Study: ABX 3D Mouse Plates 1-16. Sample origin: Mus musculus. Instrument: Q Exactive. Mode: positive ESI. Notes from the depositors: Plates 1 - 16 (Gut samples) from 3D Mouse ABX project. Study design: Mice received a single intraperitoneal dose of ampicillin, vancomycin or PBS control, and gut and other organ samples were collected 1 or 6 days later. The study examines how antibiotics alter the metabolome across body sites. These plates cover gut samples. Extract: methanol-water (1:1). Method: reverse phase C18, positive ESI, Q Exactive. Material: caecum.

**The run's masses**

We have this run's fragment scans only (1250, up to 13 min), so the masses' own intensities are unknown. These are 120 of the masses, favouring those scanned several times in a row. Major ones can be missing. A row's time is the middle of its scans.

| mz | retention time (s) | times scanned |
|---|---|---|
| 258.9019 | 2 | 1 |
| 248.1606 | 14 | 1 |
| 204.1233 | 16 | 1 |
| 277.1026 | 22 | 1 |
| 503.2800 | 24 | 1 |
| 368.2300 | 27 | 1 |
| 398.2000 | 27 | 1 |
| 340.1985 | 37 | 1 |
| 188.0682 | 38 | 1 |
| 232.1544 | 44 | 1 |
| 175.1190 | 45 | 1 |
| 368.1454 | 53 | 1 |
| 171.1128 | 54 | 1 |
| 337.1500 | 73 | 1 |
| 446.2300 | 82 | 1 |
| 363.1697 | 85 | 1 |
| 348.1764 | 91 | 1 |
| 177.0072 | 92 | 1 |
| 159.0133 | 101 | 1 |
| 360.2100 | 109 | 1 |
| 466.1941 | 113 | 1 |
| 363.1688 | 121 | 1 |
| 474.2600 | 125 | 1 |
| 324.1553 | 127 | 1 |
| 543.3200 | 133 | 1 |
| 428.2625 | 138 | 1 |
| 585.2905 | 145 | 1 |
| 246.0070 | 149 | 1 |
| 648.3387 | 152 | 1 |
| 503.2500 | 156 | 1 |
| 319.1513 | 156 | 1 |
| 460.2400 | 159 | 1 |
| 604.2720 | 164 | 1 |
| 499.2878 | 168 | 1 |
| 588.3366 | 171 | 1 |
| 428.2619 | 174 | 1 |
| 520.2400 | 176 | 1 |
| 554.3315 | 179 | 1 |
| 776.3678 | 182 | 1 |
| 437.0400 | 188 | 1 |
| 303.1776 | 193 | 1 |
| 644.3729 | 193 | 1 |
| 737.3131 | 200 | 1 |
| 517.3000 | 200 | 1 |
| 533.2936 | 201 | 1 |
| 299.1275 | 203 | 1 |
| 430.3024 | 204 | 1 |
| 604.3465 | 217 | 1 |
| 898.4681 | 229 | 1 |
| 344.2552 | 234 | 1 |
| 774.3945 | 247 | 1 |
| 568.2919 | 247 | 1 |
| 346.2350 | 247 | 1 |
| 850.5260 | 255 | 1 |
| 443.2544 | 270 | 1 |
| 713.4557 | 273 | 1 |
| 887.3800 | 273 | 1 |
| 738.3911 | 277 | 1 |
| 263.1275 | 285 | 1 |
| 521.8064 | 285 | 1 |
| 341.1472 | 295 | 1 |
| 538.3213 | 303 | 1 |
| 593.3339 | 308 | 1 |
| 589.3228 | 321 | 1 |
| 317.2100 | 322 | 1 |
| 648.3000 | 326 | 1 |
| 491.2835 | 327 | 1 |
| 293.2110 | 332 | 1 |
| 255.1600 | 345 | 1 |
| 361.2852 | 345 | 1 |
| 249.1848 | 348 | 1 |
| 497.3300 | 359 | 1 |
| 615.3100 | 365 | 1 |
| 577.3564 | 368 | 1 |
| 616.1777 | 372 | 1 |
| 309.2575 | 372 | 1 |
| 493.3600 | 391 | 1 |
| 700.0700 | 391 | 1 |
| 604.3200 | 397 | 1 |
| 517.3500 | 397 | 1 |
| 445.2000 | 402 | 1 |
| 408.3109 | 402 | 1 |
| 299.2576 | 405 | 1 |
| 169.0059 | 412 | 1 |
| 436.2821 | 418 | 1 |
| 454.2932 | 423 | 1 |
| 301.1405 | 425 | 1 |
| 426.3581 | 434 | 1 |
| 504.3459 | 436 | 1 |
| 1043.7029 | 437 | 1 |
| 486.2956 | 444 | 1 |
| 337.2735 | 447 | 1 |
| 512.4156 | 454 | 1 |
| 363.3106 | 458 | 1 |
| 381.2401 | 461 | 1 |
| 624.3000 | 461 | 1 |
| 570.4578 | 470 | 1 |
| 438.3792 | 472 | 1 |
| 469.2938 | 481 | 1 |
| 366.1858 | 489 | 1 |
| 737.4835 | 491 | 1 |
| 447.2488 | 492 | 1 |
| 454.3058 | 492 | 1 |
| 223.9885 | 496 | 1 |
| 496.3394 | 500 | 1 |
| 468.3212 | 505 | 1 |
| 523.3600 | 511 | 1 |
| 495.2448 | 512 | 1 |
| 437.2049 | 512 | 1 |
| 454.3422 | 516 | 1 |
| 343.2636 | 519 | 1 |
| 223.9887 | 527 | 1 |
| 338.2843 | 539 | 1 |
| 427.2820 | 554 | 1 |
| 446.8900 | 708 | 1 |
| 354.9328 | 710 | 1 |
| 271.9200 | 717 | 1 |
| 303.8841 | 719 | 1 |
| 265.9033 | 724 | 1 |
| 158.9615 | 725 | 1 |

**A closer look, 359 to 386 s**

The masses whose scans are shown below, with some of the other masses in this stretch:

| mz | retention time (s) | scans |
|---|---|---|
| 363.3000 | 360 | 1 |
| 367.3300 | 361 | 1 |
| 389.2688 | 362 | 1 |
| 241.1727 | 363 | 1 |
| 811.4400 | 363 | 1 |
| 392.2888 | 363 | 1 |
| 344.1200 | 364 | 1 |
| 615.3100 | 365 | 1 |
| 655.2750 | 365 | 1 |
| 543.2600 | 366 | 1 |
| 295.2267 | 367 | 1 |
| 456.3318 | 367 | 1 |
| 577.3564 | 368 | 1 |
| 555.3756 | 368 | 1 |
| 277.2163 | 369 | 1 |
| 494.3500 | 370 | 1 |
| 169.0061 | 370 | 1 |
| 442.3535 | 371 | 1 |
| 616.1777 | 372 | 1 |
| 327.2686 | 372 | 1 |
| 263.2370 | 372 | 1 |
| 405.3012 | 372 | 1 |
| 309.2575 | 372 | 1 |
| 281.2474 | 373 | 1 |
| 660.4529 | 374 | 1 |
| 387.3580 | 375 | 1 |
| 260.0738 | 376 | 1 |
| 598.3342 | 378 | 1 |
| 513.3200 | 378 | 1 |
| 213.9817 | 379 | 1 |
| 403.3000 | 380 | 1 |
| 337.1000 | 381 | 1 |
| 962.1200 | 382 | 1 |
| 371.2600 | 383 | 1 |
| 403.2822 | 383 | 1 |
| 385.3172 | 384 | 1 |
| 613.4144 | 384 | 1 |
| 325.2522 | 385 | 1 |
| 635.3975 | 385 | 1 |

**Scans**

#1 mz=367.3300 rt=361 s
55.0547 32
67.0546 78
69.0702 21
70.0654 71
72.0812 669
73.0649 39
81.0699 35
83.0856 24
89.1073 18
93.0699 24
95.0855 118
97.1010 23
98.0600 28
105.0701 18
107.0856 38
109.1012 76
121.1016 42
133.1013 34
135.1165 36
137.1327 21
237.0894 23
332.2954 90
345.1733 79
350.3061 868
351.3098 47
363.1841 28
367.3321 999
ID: Tentatively the lipid FA 18:2;O amide of putrescine (C22H42N2O2, [M+H]+). (p = 0.71).
Annotated peaks:
- 67.0546 C5H7+
- 70.0654 C4H8N+
- 72.0812 C4H10N+
- 73.0649 C4H9O+
- 81.0699 C6H9+
- 95.0855 C7H11+
- 107.0856 C8H11+
- 109.1012 C8H13+
- 121.1016 C9H13+
- 135.1165 C10H15+
- 332.2954 C22H38NO+ (loss of H2O + NH3)
- 350.3061 C22H40NO2+ (loss of NH3)
- 367.3321 C22H43N2O2+ precursor

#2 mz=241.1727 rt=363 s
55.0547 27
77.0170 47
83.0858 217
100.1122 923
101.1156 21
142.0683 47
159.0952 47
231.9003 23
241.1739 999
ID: Tentatively N,N'-Dicyclohexylthiourea, S=C(NC1CCCCC1)NC1CCCCC1 (C13H24N2S, [M+H]+). (p = 0.68). Likely class: Thioureas.
Annotated peaks:
- 83.0858 C6H11+ (loss of C7H14N2S)
- 100.1122 C6H14N+ (loss of C7H11NS)
- 142.0683 C7H12NS+ (loss of C6H13N)
- 159.0952 C7H15N2S+ (loss of C6H10)
- 241.1739 C13H25N2S+ precursor
Possible structures for C13H24N2S [M+H]+ (probability):
- N,N'-Dicyclohexylthiourea, S=C(NC1CCCCC1)NC1CCCCC1 0.68
- not listed 0.32

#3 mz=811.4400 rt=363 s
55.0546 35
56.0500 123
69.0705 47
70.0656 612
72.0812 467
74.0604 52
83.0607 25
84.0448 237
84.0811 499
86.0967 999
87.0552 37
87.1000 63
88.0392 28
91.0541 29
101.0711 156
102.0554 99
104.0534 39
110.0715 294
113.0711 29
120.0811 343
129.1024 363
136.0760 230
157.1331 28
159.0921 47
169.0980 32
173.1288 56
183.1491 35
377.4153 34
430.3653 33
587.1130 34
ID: By mass alone: 173.1288 C8H17N2O2+, 136.0760 C8H10NO+, 120.0811 C8H10N+, 110.0715 C5H8N3+, 102.0554 C4H8NO2+, 101.0711 C4H9N2O+, 86.0967 C5H12N+, 84.0811 C5H10N+, 84.0448 C4H6NO+, 74.0604 C3H8NO+, 72.0812 C4H10N+, 70.0656 C4H8N+, 56.0500 C3H6N+. Commonly read as 136.0760 (tyrosine immonium), 120.0811 (phenylalanine immonium), 110.0715 (histidine immonium), though other structures fit. No confident formula. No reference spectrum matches.

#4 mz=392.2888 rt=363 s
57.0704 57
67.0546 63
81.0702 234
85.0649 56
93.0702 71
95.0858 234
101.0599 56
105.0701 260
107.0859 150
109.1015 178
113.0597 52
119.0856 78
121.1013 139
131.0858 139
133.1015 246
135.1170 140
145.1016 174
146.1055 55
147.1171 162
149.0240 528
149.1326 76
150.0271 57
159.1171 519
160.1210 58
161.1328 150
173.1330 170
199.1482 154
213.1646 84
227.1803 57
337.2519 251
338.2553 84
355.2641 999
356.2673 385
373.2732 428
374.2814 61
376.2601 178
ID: [M+H-H2O]+ of C24H40O5; a weak lead is cholic acid, CC(CCC(=O)O)C1CCC2C3C(O)CC4CC(O)CCC4(C)C3CC(O)C12C or something close to it. What was isolated is the M+1 isotope of that ion. (p = 0.63)

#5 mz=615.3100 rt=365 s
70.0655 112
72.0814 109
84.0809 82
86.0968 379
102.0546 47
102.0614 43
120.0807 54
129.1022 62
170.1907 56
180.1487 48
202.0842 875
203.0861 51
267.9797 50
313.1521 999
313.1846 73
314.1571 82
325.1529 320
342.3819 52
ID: By mass alone: 170.1907 C11H24N+, 120.0807 C8H10N+, 86.0968 C5H12N+, 84.0809 C5H10N+, 72.0814 C4H10N+, 70.0655 C4H8N+. Commonly read as 86.0968 (leucine or isoleucine immonium), though other structures fit. Candidate ion formulas, none certain: C33H47N2O7S+, score 0.25. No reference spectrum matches.

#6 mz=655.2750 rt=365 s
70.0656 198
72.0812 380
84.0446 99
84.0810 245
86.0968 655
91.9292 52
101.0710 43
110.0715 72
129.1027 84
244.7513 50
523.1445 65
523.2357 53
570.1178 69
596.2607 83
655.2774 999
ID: By mass alone: 110.0715 C5H8N3+, 101.0710 C4H9N2O+, 86.0968 C5H12N+, 84.0810 C5H10N+, 84.0446 C4H6NO+, 72.0812 C4H10N+, 70.0656 C4H8N+. Commonly read as 86.0968 (leucine or isoleucine immonium), 84.0810 (lysine or pipecolate immonium), 84.0446 (glutamate or glutamine fragment), though other structures fit. No confident formula. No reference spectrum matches.

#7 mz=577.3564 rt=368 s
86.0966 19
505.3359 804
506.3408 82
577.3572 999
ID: Tentatively CCCCCCCCOCCOCCOCCOCCOCCOCCOCCOCCOCCC(=O)O (C27H54O11, [M+Na]+). (p = 0.51).
Annotated peaks:
- 505.3359 C24H50NaO9+ (loss of C3H4O2)
- 577.3572 C27H54NaO11+ precursor
Possible structures for C27H54O11 [M+Na]+ (probability):
- CCCCCCCCOCCOCCOCCOCCOCCOCCOCCOCCOCCC(=O)O 0.51
- not listed 0.49

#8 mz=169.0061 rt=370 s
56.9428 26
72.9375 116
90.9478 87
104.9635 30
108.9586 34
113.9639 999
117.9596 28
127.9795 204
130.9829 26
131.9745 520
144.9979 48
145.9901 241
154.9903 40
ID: Reads as inorganic or metal-containing ion. (p = 0.80)

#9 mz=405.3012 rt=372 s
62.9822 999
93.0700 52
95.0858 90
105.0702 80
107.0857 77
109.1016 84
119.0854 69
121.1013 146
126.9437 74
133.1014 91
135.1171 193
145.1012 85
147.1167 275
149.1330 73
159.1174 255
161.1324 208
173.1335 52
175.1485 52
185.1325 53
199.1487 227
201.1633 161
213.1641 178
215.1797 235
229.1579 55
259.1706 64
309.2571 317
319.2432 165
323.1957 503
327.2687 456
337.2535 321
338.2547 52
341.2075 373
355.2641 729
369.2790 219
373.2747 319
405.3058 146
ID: The ion is C25H41O4+. (p = 1.00). Likely class: Steroids and steroid derivatives.
Annotated peaks:
- 93.0700 C7H9+
- 95.0858 C7H11+
- 105.0702 C8H9+
- 107.0857 C8H11+
- 109.1016 C8H13+
- 119.0854 C9H11+
- 121.1013 C9H13+
- 133.1014 C10H13+
- 135.1171 C10H15+
- 145.1012 C11H13+
- 147.1167 C11H15+
- 149.1330 C11H17+
- 159.1174 C12H15+
- 161.1324 C12H17+
- 173.1335 C13H17+
- 175.1485 C13H19+
- 185.1325 C14H17+
- 199.1487 C15H19+
- 201.1633 C15H21+
- 213.1641 C16H21+ (loss of C9H20O4)
- 215.1797 C16H23+ (loss of C9H18O4)
- 259.1706 C17H23O2+ (loss of C8H18O2)
- 309.2571 C23H33+
- 319.2432 C24H31+
- 327.2687 C23H35O+ (loss of C2H6O3)
- 337.2535 C24H33O+
- 355.2641 C24H35O2+
- 369.2790 C25H37O2+ (loss of 2 H2O)
- 373.2747 C24H37O3+ (loss of CH4O)

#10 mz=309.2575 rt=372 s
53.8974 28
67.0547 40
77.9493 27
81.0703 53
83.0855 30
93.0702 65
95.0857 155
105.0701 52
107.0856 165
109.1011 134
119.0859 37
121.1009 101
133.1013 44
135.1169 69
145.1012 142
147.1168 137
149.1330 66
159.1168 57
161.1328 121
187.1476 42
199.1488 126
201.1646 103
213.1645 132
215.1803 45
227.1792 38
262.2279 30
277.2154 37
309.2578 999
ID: Likely formula C23H36O2 ([M+H-2H2O]+, ion C23H33+). (p = 0.72).
Annotated peaks:
- 67.0547 C5H7+
- 81.0703 C6H9+
- 83.0855 C6H11+
- 93.0702 C7H9+
- 95.0857 C7H11+
- 105.0701 C8H9+
- 107.0856 C8H11+
- 109.1011 C8H13+
- 119.0859 C9H11+ (loss of C14H22)
- 121.1009 C9H13+ (loss of C14H20)
- 133.1013 C10H13+ (loss of C13H20)
- 135.1169 C10H15+ (loss of C13H18)
- 145.1012 C11H13+ (loss of C12H20)
- 147.1168 C11H15+ (loss of C12H18)
- 149.1330 C11H17+ (loss of C12H16)
- 159.1168 C12H15+ (loss of C11H18)
- 161.1328 C12H17+ (loss of C11H16)
- 187.1476 C14H19+ (loss of C9H14)
- 199.1488 C15H19+ (loss of C8H14)
- 201.1646 C15H21+ (loss of C8H12)
- 213.1645 C16H21+ (loss of C7H12)
- 215.1803 C16H23+ (loss of C7H10)
- 227.1792 C17H23+ (loss of C6H10)
- 309.2578 C23H33+ precursor

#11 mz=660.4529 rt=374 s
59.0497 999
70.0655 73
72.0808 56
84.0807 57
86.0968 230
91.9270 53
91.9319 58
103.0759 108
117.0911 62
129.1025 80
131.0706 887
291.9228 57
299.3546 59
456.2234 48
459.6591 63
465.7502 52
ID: Tentative composition C31H66NO13+. This spectrum alone may not be enough to confirm it. (p = 0.63).
Annotated peaks:
- 59.0497 C3H7O+
- 103.0759 C5H11O2+
- 117.0911 C6H13O2+
- 131.0706 C6H11O3+

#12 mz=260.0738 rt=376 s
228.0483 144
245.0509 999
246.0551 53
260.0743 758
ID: Tentative composition C14H14NO2S+. (p = 0.53).
Annotated peaks:
- 228.0483 C13H10NOS+ (loss of CH4O)
- 245.0509 C13H11NO2S+•
- 260.0743 C14H14NO2S+ precursor

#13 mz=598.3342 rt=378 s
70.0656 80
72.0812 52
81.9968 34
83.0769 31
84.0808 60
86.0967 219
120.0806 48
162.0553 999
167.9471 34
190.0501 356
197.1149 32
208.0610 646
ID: Tentative composition C27H53NO11P+. This ion alone may not settle the call. (p = 0.60).
Annotated peaks:
- 70.0656 C4H8N+
- 72.0812 C4H10N+
- 84.0808 C5H10N+
- 86.0967 C5H12N+
- 120.0806 C8H10N+
- 162.0553 C9H8NO2+
- 190.0501 C10H8NO3+
- 208.0610 C10H10NO4+

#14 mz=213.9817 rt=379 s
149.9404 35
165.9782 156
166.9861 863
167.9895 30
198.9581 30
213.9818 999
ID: Tentatively 2-(methyldisulfanyl)-1,3-benzothiazole, CSSc1nc2ccccc2s1 (C8H7NS3, [M+H]+). (p = 0.54). Likely class: Benzothiazoles.
Annotated peaks:
- 165.9782 C7H4NS2+ (loss of CH4S)
- 166.9861 C7H5NS2+•
- 213.9818 C8H8NS3+ precursor
Possible structures for C8H7NS3 [M+H]+ (probability):
- 2-(methyldisulfanyl)-1,3-benzothiazole, CSSc1nc2ccccc2s1 0.54
- not listed 0.46

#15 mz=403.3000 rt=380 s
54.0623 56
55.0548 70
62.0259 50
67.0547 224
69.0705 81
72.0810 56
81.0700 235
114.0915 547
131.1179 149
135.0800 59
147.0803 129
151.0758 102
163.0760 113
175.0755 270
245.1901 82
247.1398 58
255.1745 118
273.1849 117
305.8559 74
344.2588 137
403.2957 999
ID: By mass alone: 151.0758 C9H11O2+, 131.1179 C6H15N2O+, 114.0915 C6H12NO+, 81.0700 C6H9+, 72.0810 C4H10N+, 69.0705 C5H9+, 67.0547 C5H7+, 55.0548 C4H7+. No confident formula. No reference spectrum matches.

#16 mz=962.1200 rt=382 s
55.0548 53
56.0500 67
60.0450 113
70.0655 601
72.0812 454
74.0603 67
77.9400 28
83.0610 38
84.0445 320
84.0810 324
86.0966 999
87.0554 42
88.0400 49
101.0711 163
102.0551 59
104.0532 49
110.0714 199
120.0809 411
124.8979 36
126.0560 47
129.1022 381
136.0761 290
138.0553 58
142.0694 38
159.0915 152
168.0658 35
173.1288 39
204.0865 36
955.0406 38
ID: By mass alone: 159.0915 C10H11N2+, 138.0553 C7H8NO2+, 136.0761 C8H10NO+, 120.0809 C8H10N+, 110.0714 C5H8N3+, 102.0551 C4H8NO2+, 101.0711 C4H9N2O+, 86.0966 C5H12N+, 84.0810 C5H10N+, 84.0445 C4H6NO+, 74.0603 C3H8NO+, 72.0812 C4H10N+, 70.0655 C4H8N+, 56.0500 C3H6N+, 55.0548 C4H7+. Commonly read as 159.0915 (tryptophan immonium), 136.0761 (tyrosine immonium), 120.0809 (phenylalanine immonium), though other structures fit. No confident formula. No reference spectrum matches.

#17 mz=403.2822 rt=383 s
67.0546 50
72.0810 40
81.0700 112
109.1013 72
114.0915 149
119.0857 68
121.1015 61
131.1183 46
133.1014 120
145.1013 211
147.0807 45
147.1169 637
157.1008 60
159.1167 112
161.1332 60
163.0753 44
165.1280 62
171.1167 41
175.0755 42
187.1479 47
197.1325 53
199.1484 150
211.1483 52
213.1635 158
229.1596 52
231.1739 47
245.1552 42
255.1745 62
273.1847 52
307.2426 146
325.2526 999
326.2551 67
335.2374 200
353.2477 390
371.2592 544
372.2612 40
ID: Likely formula C25H38O4 ([M+H]+, ion C25H39O4+). (p = 0.96). Likely class: Steroids and steroid derivatives.
Annotated peaks:
- 67.0546 C5H7+
- 81.0700 C6H9+
- 109.1013 C8H13+
- 119.0857 C9H11+
- 121.1015 C9H13+
- 133.1014 C10H13+
- 145.1013 C11H13+
- 147.0807 C10H11O+
- 147.1169 C11H15+
- 157.1008 C12H13+
- 159.1167 C12H15+
- 161.1332 C12H17+
- 163.0753 C10H11O2+
- 165.1280 C11H17O+
- 171.1167 C13H15+
- 175.0755 C11H11O2+
- 187.1479 C14H19+
- 197.1325 C15H17+
- 199.1484 C15H19+
- 211.1483 C16H19+ (loss of C9H20O4)
- 213.1635 C16H21+ (loss of C9H18O4)
- 229.1596 C16H21O+ (loss of C9H18O3)
- 231.1739 C16H23O+ (loss of C9H16O3)
- 255.1745 C18H23O+ (loss of C7H16O3)
- 273.1847 C18H25O2+ (loss of C7H14O2)
- 307.2426 C23H31+
- 325.2526 C23H33O+ (loss of C2H6O3)
- 335.2374 C24H31O+
- 353.2477 C24H33O2+
- 371.2592 C24H35O3+ (loss of CH4O)
Possible structures for C25H38O4 [M+H]+ (probability):
- COC(=O)CCC(C)C1CCC2C3CCC4CC(=O)CCC4(C)C3CC(=O)C12C 0.27
- COC(=O)CCC(C)C1CCC2C3CCC4CC5CCC4(C)C3(O5)C(=O)CC12C 0.05
- COC(=O)CCC(C)C1CCC2C3C(=O)CC4CCCCC4(C)C3C(=O)CC12C 0.03
- not listed 0.65

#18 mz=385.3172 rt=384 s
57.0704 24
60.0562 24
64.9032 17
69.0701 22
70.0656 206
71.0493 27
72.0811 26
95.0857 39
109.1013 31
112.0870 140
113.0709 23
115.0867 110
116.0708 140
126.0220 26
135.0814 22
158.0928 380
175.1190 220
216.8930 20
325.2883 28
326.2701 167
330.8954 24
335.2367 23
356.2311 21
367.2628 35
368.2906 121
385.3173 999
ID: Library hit: C14:0 N-Acyl Arginine; C20H40N4O3; [M+H]+; CCCCCCCCCCCCCC(=O)NC(CCCN=C(N)N)C(=O)O. Chain isomers are possible.
Annotated peaks:
- 57.0704 C4H9+
- 70.0656 C4H8N+
- 72.0811 C4H10N+
- 95.0857 C7H11+
- 112.0870 C5H10N3+
- 113.0709 C5H9N2O+
- 115.0867 C5H11N2O+
- 116.0708 C5H10NO2+
- 158.0928 C6H12N3O2+
- 175.1190 C6H15N4O2+
- 326.2701 C19H36NO3+ (loss of CH5N3)
- 368.2906 C20H38N3O3+ (loss of NH3)
- 385.3173 C20H41N4O3+ precursor

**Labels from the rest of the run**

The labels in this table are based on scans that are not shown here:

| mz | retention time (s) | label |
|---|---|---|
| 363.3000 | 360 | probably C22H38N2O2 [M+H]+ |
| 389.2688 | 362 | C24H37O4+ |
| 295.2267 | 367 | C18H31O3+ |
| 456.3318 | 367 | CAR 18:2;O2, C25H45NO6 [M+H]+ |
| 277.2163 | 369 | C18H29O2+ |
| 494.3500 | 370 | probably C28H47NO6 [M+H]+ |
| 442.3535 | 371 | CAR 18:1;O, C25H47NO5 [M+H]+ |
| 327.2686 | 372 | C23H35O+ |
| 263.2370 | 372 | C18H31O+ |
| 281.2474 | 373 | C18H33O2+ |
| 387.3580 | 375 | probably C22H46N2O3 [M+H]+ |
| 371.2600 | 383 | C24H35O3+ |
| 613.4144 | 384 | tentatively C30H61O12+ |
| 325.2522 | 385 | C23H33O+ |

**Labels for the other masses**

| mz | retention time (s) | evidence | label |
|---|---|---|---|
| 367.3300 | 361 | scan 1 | tentatively FA 18:2;O amide of putrescine, C22H42N2O2 [M+H]+ |
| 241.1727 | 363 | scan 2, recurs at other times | tentatively N,N'-Dicyclohexylthiourea, C13H24N2S [M+H]+, usually a lab contaminant (perhaps background, or a peak's tail) |
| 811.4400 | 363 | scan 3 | unassigned |
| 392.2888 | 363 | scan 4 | perhaps an isotope peak of C24H39O4+ |
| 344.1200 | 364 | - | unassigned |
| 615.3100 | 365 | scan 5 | unassigned |
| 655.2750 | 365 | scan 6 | unassigned |
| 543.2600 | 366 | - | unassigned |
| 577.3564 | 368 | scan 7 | tentatively CCCCCCCCOCCOCCOCCOCCOCCOCCOCCOCCOCCC(=O)O, C27H54O11 [M+Na]+, usually a lab contaminant |
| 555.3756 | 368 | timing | probably [M+H]+ of the molecule that gives 577.3564 (tentatively CCCCCCCCOCCOCCOCCOCCOCCOCCOCCOCCOCCC(=O)O), usually a lab contaminant |
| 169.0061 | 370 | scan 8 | probably an inorganic or metal-containing ion |
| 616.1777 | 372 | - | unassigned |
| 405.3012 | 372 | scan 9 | C25H41O4+ |
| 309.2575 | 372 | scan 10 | probably C23H36O2 [M+H-2H2O]+ |
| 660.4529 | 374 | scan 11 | tentatively C31H66NO13+ |
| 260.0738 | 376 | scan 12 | tentatively C14H14NO2S+ |
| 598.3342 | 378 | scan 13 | tentatively C27H53NO11P+ |
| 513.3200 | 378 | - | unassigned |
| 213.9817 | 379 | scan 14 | tentatively 2-(methyldisulfanyl)-1,3-benzothiazole, C8H7NS3 [M+H]+, usually a lab contaminant |
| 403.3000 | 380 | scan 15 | unassigned |
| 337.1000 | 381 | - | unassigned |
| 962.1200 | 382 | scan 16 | unassigned |
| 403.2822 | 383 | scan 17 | probably C25H38O4 [M+H]+ |
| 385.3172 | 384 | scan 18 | putatively C14:0 N-Acyl Arginine or an isomer, C20H40N4O3 [M+H]+ |
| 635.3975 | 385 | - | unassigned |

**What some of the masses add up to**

- At 368 s, 2 masses probably come from one molecule, tentatively CCCCCCCCOCCOCCOCCOCCOCCOCCOCCOCCOCCC(=O)O (C27H54O11), usually a lab contaminant: 577.3564 [M+Na]+ and 555.3756 [M+H]+.